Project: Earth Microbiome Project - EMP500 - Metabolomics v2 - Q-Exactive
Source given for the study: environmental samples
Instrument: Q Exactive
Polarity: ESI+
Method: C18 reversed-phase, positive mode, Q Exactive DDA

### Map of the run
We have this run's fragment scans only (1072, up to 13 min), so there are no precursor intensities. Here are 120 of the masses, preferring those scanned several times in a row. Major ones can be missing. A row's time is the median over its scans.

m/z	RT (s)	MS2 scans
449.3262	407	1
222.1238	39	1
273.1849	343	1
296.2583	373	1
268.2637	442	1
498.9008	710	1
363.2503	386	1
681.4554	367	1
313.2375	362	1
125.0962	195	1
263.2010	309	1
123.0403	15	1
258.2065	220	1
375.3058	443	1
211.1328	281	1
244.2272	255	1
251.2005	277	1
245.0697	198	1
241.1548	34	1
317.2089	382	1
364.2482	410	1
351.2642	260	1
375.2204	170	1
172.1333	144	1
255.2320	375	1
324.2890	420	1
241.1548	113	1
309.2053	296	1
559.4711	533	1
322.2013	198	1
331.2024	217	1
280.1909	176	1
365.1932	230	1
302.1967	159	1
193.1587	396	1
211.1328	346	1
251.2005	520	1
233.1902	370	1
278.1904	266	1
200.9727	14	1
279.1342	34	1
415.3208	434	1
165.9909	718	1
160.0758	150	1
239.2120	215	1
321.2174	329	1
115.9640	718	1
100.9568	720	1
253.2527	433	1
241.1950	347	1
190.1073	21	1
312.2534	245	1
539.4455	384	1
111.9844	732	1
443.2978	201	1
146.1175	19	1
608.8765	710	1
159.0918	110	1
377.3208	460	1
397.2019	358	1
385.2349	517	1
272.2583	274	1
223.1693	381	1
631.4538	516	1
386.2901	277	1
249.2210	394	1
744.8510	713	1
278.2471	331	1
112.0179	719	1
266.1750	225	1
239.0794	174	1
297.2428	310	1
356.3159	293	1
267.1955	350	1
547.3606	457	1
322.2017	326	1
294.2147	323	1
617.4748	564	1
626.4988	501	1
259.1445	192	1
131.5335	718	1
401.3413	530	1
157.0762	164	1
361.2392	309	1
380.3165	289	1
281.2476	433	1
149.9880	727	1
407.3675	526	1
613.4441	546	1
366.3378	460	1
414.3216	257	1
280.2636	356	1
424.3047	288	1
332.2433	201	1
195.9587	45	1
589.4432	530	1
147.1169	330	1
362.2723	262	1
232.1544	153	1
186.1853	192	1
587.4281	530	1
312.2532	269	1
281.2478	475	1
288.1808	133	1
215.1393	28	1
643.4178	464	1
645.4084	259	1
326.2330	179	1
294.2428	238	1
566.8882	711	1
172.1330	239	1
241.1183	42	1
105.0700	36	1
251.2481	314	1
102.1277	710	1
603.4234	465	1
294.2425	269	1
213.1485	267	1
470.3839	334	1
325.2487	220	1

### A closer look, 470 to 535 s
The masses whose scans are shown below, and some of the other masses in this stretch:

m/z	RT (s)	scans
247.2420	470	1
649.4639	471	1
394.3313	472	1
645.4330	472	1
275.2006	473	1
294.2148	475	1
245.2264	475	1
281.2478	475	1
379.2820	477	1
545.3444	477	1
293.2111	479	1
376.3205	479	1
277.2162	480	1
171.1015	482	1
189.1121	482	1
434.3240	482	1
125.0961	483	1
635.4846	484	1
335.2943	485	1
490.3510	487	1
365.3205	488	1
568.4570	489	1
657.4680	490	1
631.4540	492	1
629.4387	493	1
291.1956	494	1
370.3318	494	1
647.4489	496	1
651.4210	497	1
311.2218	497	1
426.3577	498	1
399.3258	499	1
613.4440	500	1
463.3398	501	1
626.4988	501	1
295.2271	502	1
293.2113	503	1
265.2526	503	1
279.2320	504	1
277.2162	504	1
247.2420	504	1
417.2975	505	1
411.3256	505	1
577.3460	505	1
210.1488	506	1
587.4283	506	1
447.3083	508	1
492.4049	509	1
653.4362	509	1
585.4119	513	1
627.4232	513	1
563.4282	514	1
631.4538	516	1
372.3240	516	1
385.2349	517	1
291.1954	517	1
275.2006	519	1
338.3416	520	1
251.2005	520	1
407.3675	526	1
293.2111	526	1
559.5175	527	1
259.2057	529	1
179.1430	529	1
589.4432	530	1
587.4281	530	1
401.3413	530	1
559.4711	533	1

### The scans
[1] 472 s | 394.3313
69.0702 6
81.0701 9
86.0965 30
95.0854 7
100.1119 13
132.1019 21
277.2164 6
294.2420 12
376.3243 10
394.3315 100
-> Composition C24H44NO3+; not identified further.
Peak formulas, by exact mass: 69.0702 C5H9+ | 81.0701 C6H9+ | 86.0965 C5H12N+ | 95.0854 C7H11+ | 100.1119 C6H14N+ | 132.1019 C6H14NO2+ | 277.2164 C18H29O2+ | 294.2420 C18H32NO2+ | 394.3315 C24H44NO3+ precursor

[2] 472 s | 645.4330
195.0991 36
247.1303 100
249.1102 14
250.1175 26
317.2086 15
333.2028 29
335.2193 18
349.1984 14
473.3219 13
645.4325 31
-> Likely formula C36H62O8 ([M+Na]+, ion C36H62NaO8+).
Peak formulas, by exact mass: 195.0991 C9H16NaO3+ | 247.1303 C13H20NaO3+ | 249.1102 C12H18NaO4+ | 317.2086 C18H30NaO3+ | 333.2028 C18H30NaO4+ | 335.2193 C18H32NaO4+ | 349.1984 C18H30NaO5+ | 645.4325 C36H62NaO8+ precursor

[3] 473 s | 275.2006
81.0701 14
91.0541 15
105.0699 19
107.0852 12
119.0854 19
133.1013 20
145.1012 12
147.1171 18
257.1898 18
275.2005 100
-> Composition C18H27O2+; not identified further. Class: Fatty Acyls.
Peak formulas, by exact mass: 81.0701 C6H9+ | 91.0541 C7H7+ | 105.0699 C8H9+ | 107.0852 C8H11+ | 119.0854 C9H11+ | 133.1013 C10H13+ | 145.1012 C11H13+ | 147.1171 C11H15+ | 257.1898 C18H25O+ (H2O lost) | 275.2005 C18H27O2+ precursor

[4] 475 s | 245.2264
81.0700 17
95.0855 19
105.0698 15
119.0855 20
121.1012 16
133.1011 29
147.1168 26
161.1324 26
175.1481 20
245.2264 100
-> Composition C18H29+; not identified further.
Peak formulas, by exact mass: 81.0700 C6H9+ | 95.0855 C7H11+ | 105.0698 C8H9+ | 119.0855 C9H11+ | 133.1011 C10H13+ | 147.1168 C11H15+ (C7H14 lost) | 161.1324 C12H17+ (C6H12 lost) | 175.1481 C13H19+ (C5H10 lost) | 245.2264 C18H29+ precursor

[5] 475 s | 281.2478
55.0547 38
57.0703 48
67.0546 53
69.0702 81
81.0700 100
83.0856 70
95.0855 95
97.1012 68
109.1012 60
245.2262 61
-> Composition C18H33O2+; not identified further.
Peak formulas, by exact mass: 55.0547 C4H7+ | 57.0703 C4H9+ | 67.0546 C5H7+ | 69.0702 C5H9+ | 81.0700 C6H9+ | 83.0856 C6H11+ | 95.0855 C7H11+ | 97.1012 C7H13+ | 109.1012 C8H13+ | 245.2262 C18H29+ (2 H2O lost)

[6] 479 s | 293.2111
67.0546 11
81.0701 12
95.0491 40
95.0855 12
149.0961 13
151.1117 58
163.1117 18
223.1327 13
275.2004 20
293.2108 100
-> Composition C18H29O3+; not identified further.
Peak formulas, by exact mass: 67.0546 C5H7+ | 81.0701 C6H9+ | 95.0491 C6H7O+ | 95.0855 C7H11+ | 149.0961 C10H13O+ | 151.1117 C10H15O+ | 163.1117 C11H15O+ | 223.1327 C13H19O3+ (C5H10 lost) | 275.2004 C18H27O2+ (H2O lost) | 293.2108 C18H29O3+ precursor

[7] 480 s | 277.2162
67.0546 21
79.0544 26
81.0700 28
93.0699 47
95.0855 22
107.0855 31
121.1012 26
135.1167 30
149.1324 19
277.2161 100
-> Composition C18H29O2+; not identified further.
Peak formulas, by exact mass: 67.0546 C5H7+ | 79.0544 C6H7+ | 81.0700 C6H9+ | 93.0699 C7H9+ | 95.0855 C7H11+ | 107.0855 C8H11+ | 135.1167 C10H15+ | 149.1324 C11H17+ | 277.2161 C18H29O2+ precursor

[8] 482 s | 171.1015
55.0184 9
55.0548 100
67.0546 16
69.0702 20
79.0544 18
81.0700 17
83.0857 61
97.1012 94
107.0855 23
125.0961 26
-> Composition C9H15O3+; not identified further. Class: Lactones.
Peak formulas, by exact mass: 55.0184 C3H3O+ | 55.0548 C4H7+ | 67.0546 C5H7+ | 69.0702 C5H9+ | 79.0544 C6H7+ (C3H8O3 lost) | 81.0700 C6H9+ (C3H6O3 lost) | 83.0857 C6H11+ (C3H4O3 lost) | 97.1012 C7H13+ (C2H2O3 lost) | 107.0855 C8H11+ (CH2O2 + H2O lost) | 125.0961 C8H13O+ (CH2O2 lost)

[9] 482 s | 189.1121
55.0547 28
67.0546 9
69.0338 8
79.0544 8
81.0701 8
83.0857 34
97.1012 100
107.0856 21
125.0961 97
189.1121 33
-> Likely formula C9H16O4 ([M+H]+, ion C9H17O4+). Class: Fatty Acyls.
Ranked candidates for C9H16O4 [M+H]+: Azelaic acid, O=C(O)CCCCCCCC(=O)O, p=26% | 3-ethylheptanedioic acid, CCC(CCCC(=O)O)CC(=O)O, p=3% | 3,4-dimethylheptanedioic acid, CC(CCC(=O)O)C(C)CC(=O)O, p=3% | something else, p=68%
Peak formulas, by exact mass: 55.0547 C4H7+ | 67.0546 C5H7+ | 69.0338 C4H5O+ | 79.0544 C6H7+ | 81.0701 C6H9+ | 83.0857 C6H11+ | 97.1012 C7H13+ (C2H4O4 lost) | 107.0856 C8H11+ | 125.0961 C8H13O+ (CH2O2 + H2O lost) | 189.1121 C9H17O4+ precursor

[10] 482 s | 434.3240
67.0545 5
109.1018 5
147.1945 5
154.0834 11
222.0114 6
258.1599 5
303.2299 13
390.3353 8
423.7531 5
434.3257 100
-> Tentative composition C24H45NNaO4+. This ion alone may not settle the call.
Peak formulas, by exact mass: 67.0545 C5H7+ | 109.1018 C8H13+ | 154.0834 C6H13NNaO2+ | 303.2299 C18H32NaO2+ | 390.3353 C23H45NNaO2+ (CO2 lost) | 434.3257 C24H45NNaO4+ precursor

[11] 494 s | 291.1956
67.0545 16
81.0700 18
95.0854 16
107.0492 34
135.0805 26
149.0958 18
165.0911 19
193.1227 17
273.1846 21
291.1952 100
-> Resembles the [M+H]+ spectrum of FA 18:4 (m/z 277.2162); the precursor differs by +O -H2. So [M+H]+ of C18H26O3. Most simply CH2 oxidized to a carbonyl, position undetermined. The link is tentative.
Peak formulas, by exact mass: 67.0545 C5H7+ | 81.0700 C6H9+ | 95.0854 C7H11+ | 107.0492 C7H7O+ | 135.0805 C9H11O+ | 149.0958 C10H13O+ | 165.0911 C10H13O2+ | 193.1227 C12H17O2+ (C6H10O lost) | 273.1846 C18H25O2+ (H2O lost) | 291.1952 C18H27O3+ precursor

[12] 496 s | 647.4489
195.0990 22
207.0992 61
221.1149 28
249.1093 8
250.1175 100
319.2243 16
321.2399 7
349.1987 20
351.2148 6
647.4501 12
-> Likely formula C36H64O8 ([M+Na]+, ion C36H64NaO8+). Class: Fatty Acyls.
Peak formulas, by exact mass: 195.0990 C9H16NaO3+ | 207.0992 C10H16NaO3+ | 221.1149 C11H18NaO3+ | 249.1093 C12H18NaO4+ | 319.2243 C18H32NaO3+ | 321.2399 C18H34NaO3+ | 349.1987 C18H30NaO5+ | 351.2148 C18H32NaO5+ | 647.4501 C36H64NaO8+ precursor

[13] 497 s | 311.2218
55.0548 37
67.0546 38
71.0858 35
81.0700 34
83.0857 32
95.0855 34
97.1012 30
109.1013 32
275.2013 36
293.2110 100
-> Composition C18H31O4+; not identified further.
Peak formulas, by exact mass: 55.0548 C4H7+ | 67.0546 C5H7+ | 71.0858 C5H11+ | 81.0700 C6H9+ | 83.0857 C6H11+ | 95.0855 C7H11+ | 97.1012 C7H13+ | 109.1013 C8H13+ | 275.2013 C18H27O2+ (2 H2O lost) | 293.2110 C18H29O3+ (H2O lost)

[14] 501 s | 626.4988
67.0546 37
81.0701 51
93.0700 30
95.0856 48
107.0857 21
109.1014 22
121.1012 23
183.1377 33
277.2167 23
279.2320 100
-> Likely formula C36H64O7 ([M+NH4]+, ion C36H68NO7+).
Peak formulas, by exact mass: 67.0546 C5H7+ | 81.0701 C6H9+ | 93.0700 C7H9+ | 95.0856 C7H11+ | 107.0857 C8H11+ | 109.1014 C8H13+ | 183.1377 C11H19O2+ | 277.2167 C18H29O2+ | 279.2320 C18H31O2+

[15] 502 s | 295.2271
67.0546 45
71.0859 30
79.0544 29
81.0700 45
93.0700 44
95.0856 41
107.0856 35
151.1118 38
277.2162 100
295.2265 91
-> Composition C18H31O3+; not identified further. Class: Fatty Acyls.
Peak formulas, by exact mass: 67.0546 C5H7+ | 71.0859 C5H11+ | 79.0544 C6H7+ | 81.0700 C6H9+ | 93.0700 C7H9+ | 95.0856 C7H11+ | 107.0856 C8H11+ | 151.1118 C10H15O+ | 277.2162 C18H29O2+ (H2O lost) | 295.2265 C18H31O3+ precursor

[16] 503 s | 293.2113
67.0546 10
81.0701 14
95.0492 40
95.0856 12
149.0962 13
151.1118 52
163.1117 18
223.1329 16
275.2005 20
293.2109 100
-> Composition C18H29O3+; not identified further.
Peak formulas, by exact mass: 67.0546 C5H7+ | 81.0701 C6H9+ | 95.0492 C6H7O+ | 95.0856 C7H11+ | 149.0962 C10H13O+ | 151.1118 C10H15O+ | 163.1117 C11H15O+ | 223.1329 C13H19O3+ (C5H10 lost) | 275.2005 C18H27O2+ (H2O lost) | 293.2109 C18H29O3+ precursor

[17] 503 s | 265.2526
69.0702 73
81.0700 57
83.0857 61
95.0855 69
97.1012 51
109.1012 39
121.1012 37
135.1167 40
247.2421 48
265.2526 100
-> Composition C18H33O+; not identified further.
Peak formulas, by exact mass: 69.0702 C5H9+ | 81.0700 C6H9+ | 83.0857 C6H11+ | 95.0855 C7H11+ | 97.1012 C7H13+ | 109.1012 C8H13+ | 135.1167 C10H15+ | 247.2421 C18H31+ (H2O lost) | 265.2526 C18H33O+ precursor

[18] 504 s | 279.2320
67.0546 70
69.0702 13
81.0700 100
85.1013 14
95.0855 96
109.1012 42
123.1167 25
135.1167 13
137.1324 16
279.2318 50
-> Composition C18H31O2+; not identified further.
Peak formulas, by exact mass: 67.0546 C5H7+ | 69.0702 C5H9+ | 81.0700 C6H9+ | 85.1013 C6H13+ | 95.0855 C7H11+ | 109.1012 C8H13+ | 123.1167 C9H15+ | 135.1167 C10H15+ | 137.1324 C10H17+ | 279.2318 C18H31O2+ precursor

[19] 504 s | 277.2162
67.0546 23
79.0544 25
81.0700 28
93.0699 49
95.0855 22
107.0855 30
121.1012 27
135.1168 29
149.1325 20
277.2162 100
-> Composition C18H29O2+; not identified further.
Peak formulas, by exact mass: 67.0546 C5H7+ | 79.0544 C6H7+ | 81.0700 C6H9+ | 93.0699 C7H9+ | 95.0855 C7H11+ | 107.0855 C8H11+ | 135.1168 C10H15+ | 149.1325 C11H17+ | 277.2162 C18H29O2+ precursor

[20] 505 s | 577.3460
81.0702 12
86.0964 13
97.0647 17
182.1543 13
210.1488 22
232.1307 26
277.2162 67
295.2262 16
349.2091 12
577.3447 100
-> Fragments with one fitting formula: 97.0647 C6H9O+, 86.0964 C5H12N+, 81.0702 C6H9+. Often a marker: 86.0964 (leucine or isoleucine immonium); isomers are possible. Formula: undetermined. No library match.

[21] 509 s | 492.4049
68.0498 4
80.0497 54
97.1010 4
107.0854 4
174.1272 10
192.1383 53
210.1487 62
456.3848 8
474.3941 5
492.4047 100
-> Tentative composition C30H54NO4+.
Peak formulas, by exact mass: 68.0498 C4H6N+ | 80.0497 C5H6N+ | 97.1010 C7H13+ | 107.0854 C8H11+ | 174.1272 C12H16N+ | 192.1383 C12H18NO+ | 210.1487 C12H20NO2+ | 456.3848 C30H50NO2+ (2 H2O lost) | 474.3941 C30H52NO3+ (H2O lost) | 492.4047 C30H54NO4+ precursor

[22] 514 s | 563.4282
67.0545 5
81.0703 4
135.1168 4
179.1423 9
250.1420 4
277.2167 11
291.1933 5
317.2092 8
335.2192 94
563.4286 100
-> Fragments with one fitting formula: 67.0545 C5H7+. Candidate ion formulas, none certain: C32H60NaO6+, score 0.21. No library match.

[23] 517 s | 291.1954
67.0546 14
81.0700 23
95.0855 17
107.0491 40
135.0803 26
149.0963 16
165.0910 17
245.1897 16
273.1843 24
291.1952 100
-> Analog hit: FA 18:4 | [M+H]+ | delta +13.9793 | +O -H2. Formula C18H26O3, [M+H]+. Suggests CH2 oxidized to a carbonyl. The link is tentative.
Peak formulas, by exact mass: 67.0546 C5H7+ | 81.0700 C6H9+ | 95.0855 C7H11+ | 107.0491 C7H7O+ | 135.0803 C9H11O+ | 149.0963 C10H13O+ | 165.0910 C10H13O2+ | 273.1843 C18H25O2+ (H2O lost) | 291.1952 C18H27O3+ precursor

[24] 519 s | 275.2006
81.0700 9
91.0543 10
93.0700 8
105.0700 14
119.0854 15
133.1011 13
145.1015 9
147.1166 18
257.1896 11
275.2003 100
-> Composition C18H27O2+; not identified further.
Peak formulas, by exact mass: 81.0700 C6H9+ | 91.0543 C7H7+ | 93.0700 C7H9+ | 105.0700 C8H9+ | 119.0854 C9H11+ | 133.1011 C10H13+ | 145.1015 C11H13+ | 147.1166 C11H15+ | 257.1896 C18H25O+ (H2O lost) | 275.2003 C18H27O2+ precursor

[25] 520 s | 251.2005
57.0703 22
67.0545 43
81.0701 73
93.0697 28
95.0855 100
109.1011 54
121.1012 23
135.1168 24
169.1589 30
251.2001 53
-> Composition C16H27O2+; not identified further.
Peak formulas, by exact mass: 57.0703 C4H9+ | 67.0545 C5H7+ | 81.0701 C6H9+ | 93.0697 C7H9+ | 95.0855 C7H11+ | 109.1011 C8H13+ | 135.1168 C10H15+ | 169.1589 C11H21O+ (C5H6O lost) | 251.2001 C16H27O2+ precursor

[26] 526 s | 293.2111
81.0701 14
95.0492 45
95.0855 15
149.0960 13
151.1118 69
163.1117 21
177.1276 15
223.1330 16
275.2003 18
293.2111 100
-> Composition C18H29O3+; not identified further.
Peak formulas, by exact mass: 81.0701 C6H9+ | 95.0492 C6H7O+ | 95.0855 C7H11+ | 149.0960 C10H13O+ | 151.1118 C10H15O+ | 163.1117 C11H15O+ | 177.1276 C12H17O+ | 223.1330 C13H19O3+ (C5H10 lost) | 275.2003 C18H27O2+ (H2O lost) | 293.2111 C18H29O3+ precursor

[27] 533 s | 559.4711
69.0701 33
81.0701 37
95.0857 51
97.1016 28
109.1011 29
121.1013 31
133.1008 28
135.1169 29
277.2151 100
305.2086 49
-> Fragments with one fitting formula: 135.1169 C10H15+, 133.1008 C10H13+, 109.1011 C8H13+, 97.1016 C7H13+, 95.0857 C7H11+, 81.0701 C6H9+, 69.0701 C5H9+. Formula: undetermined. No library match.

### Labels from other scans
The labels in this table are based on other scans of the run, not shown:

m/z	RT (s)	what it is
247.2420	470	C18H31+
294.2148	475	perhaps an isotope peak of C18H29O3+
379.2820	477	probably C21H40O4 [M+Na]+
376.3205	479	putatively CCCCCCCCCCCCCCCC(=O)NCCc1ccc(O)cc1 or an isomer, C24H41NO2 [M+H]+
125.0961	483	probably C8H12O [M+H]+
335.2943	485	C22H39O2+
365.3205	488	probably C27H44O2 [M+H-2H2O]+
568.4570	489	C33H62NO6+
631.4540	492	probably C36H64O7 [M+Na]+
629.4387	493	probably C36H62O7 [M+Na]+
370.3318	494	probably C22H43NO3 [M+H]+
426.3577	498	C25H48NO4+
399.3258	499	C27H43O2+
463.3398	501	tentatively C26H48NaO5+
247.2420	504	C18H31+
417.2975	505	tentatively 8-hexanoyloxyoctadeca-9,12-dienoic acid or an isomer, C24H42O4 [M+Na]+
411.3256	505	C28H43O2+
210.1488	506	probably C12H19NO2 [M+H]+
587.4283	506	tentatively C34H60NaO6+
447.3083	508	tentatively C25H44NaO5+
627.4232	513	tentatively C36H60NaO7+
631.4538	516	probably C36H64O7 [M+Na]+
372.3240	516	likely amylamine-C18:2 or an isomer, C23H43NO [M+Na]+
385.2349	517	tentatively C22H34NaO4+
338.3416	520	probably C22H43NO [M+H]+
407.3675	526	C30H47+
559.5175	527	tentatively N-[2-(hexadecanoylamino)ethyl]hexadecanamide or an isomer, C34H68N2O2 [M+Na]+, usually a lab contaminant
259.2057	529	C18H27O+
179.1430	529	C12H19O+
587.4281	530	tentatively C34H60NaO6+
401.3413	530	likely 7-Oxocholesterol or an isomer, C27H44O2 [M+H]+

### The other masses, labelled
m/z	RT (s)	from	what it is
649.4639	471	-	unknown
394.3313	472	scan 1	C24H44NO3+
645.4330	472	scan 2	probably C36H62O8 [M+Na]+
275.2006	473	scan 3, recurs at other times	C18H27O2+ (perhaps background, or a peak's tail)
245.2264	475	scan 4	C18H29+
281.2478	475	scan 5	C18H33O2+
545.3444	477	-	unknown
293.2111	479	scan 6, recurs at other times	C18H29O3+ (perhaps background, or a peak's tail)
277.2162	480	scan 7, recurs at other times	C18H29O2+ (perhaps background, or a peak's tail)
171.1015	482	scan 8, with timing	probably [M+H-H2O]+ of the molecule that gives 189.1121 (C9H16O4)
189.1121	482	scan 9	probably C9H16O4 [M+H]+
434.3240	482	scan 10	tentatively C24H45NNaO4+
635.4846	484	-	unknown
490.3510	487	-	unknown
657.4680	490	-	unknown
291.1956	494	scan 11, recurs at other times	probably C18H26O3 [M+H]+ (perhaps background, or a peak's tail)
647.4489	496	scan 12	probably C36H64O8 [M+Na]+
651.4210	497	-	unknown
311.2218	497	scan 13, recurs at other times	C18H31O4+ (perhaps background, or a peak's tail)
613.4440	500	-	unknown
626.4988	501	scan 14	probably C36H64O7 [M+NH4]+
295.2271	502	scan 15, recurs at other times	C18H31O3+ (perhaps background, or a peak's tail)
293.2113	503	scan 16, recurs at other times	C18H29O3+ (perhaps background, or a peak's tail)
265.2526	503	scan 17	C18H33O+
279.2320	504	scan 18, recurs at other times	C18H31O2+ (perhaps background, or a peak's tail)
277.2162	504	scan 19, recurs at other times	C18H29O2+ (perhaps background, or a peak's tail)
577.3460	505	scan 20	unknown
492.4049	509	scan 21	tentatively C30H54NO4+
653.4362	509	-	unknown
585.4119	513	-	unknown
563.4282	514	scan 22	unknown
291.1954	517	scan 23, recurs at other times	probably C18H26O3 [M+H]+ (perhaps background, or a peak's tail)
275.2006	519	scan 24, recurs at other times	C18H27O2+ (perhaps background, or a peak's tail)
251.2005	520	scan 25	C16H27O2+
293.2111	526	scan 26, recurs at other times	C18H29O3+ (perhaps background, or a peak's tail)
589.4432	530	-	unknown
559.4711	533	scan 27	unknown

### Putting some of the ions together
- At 482 s, 2 masses probably come from one molecule, C9H16O4: 189.1121 [M+H]+ and 171.1015 [M+H-H2O]+.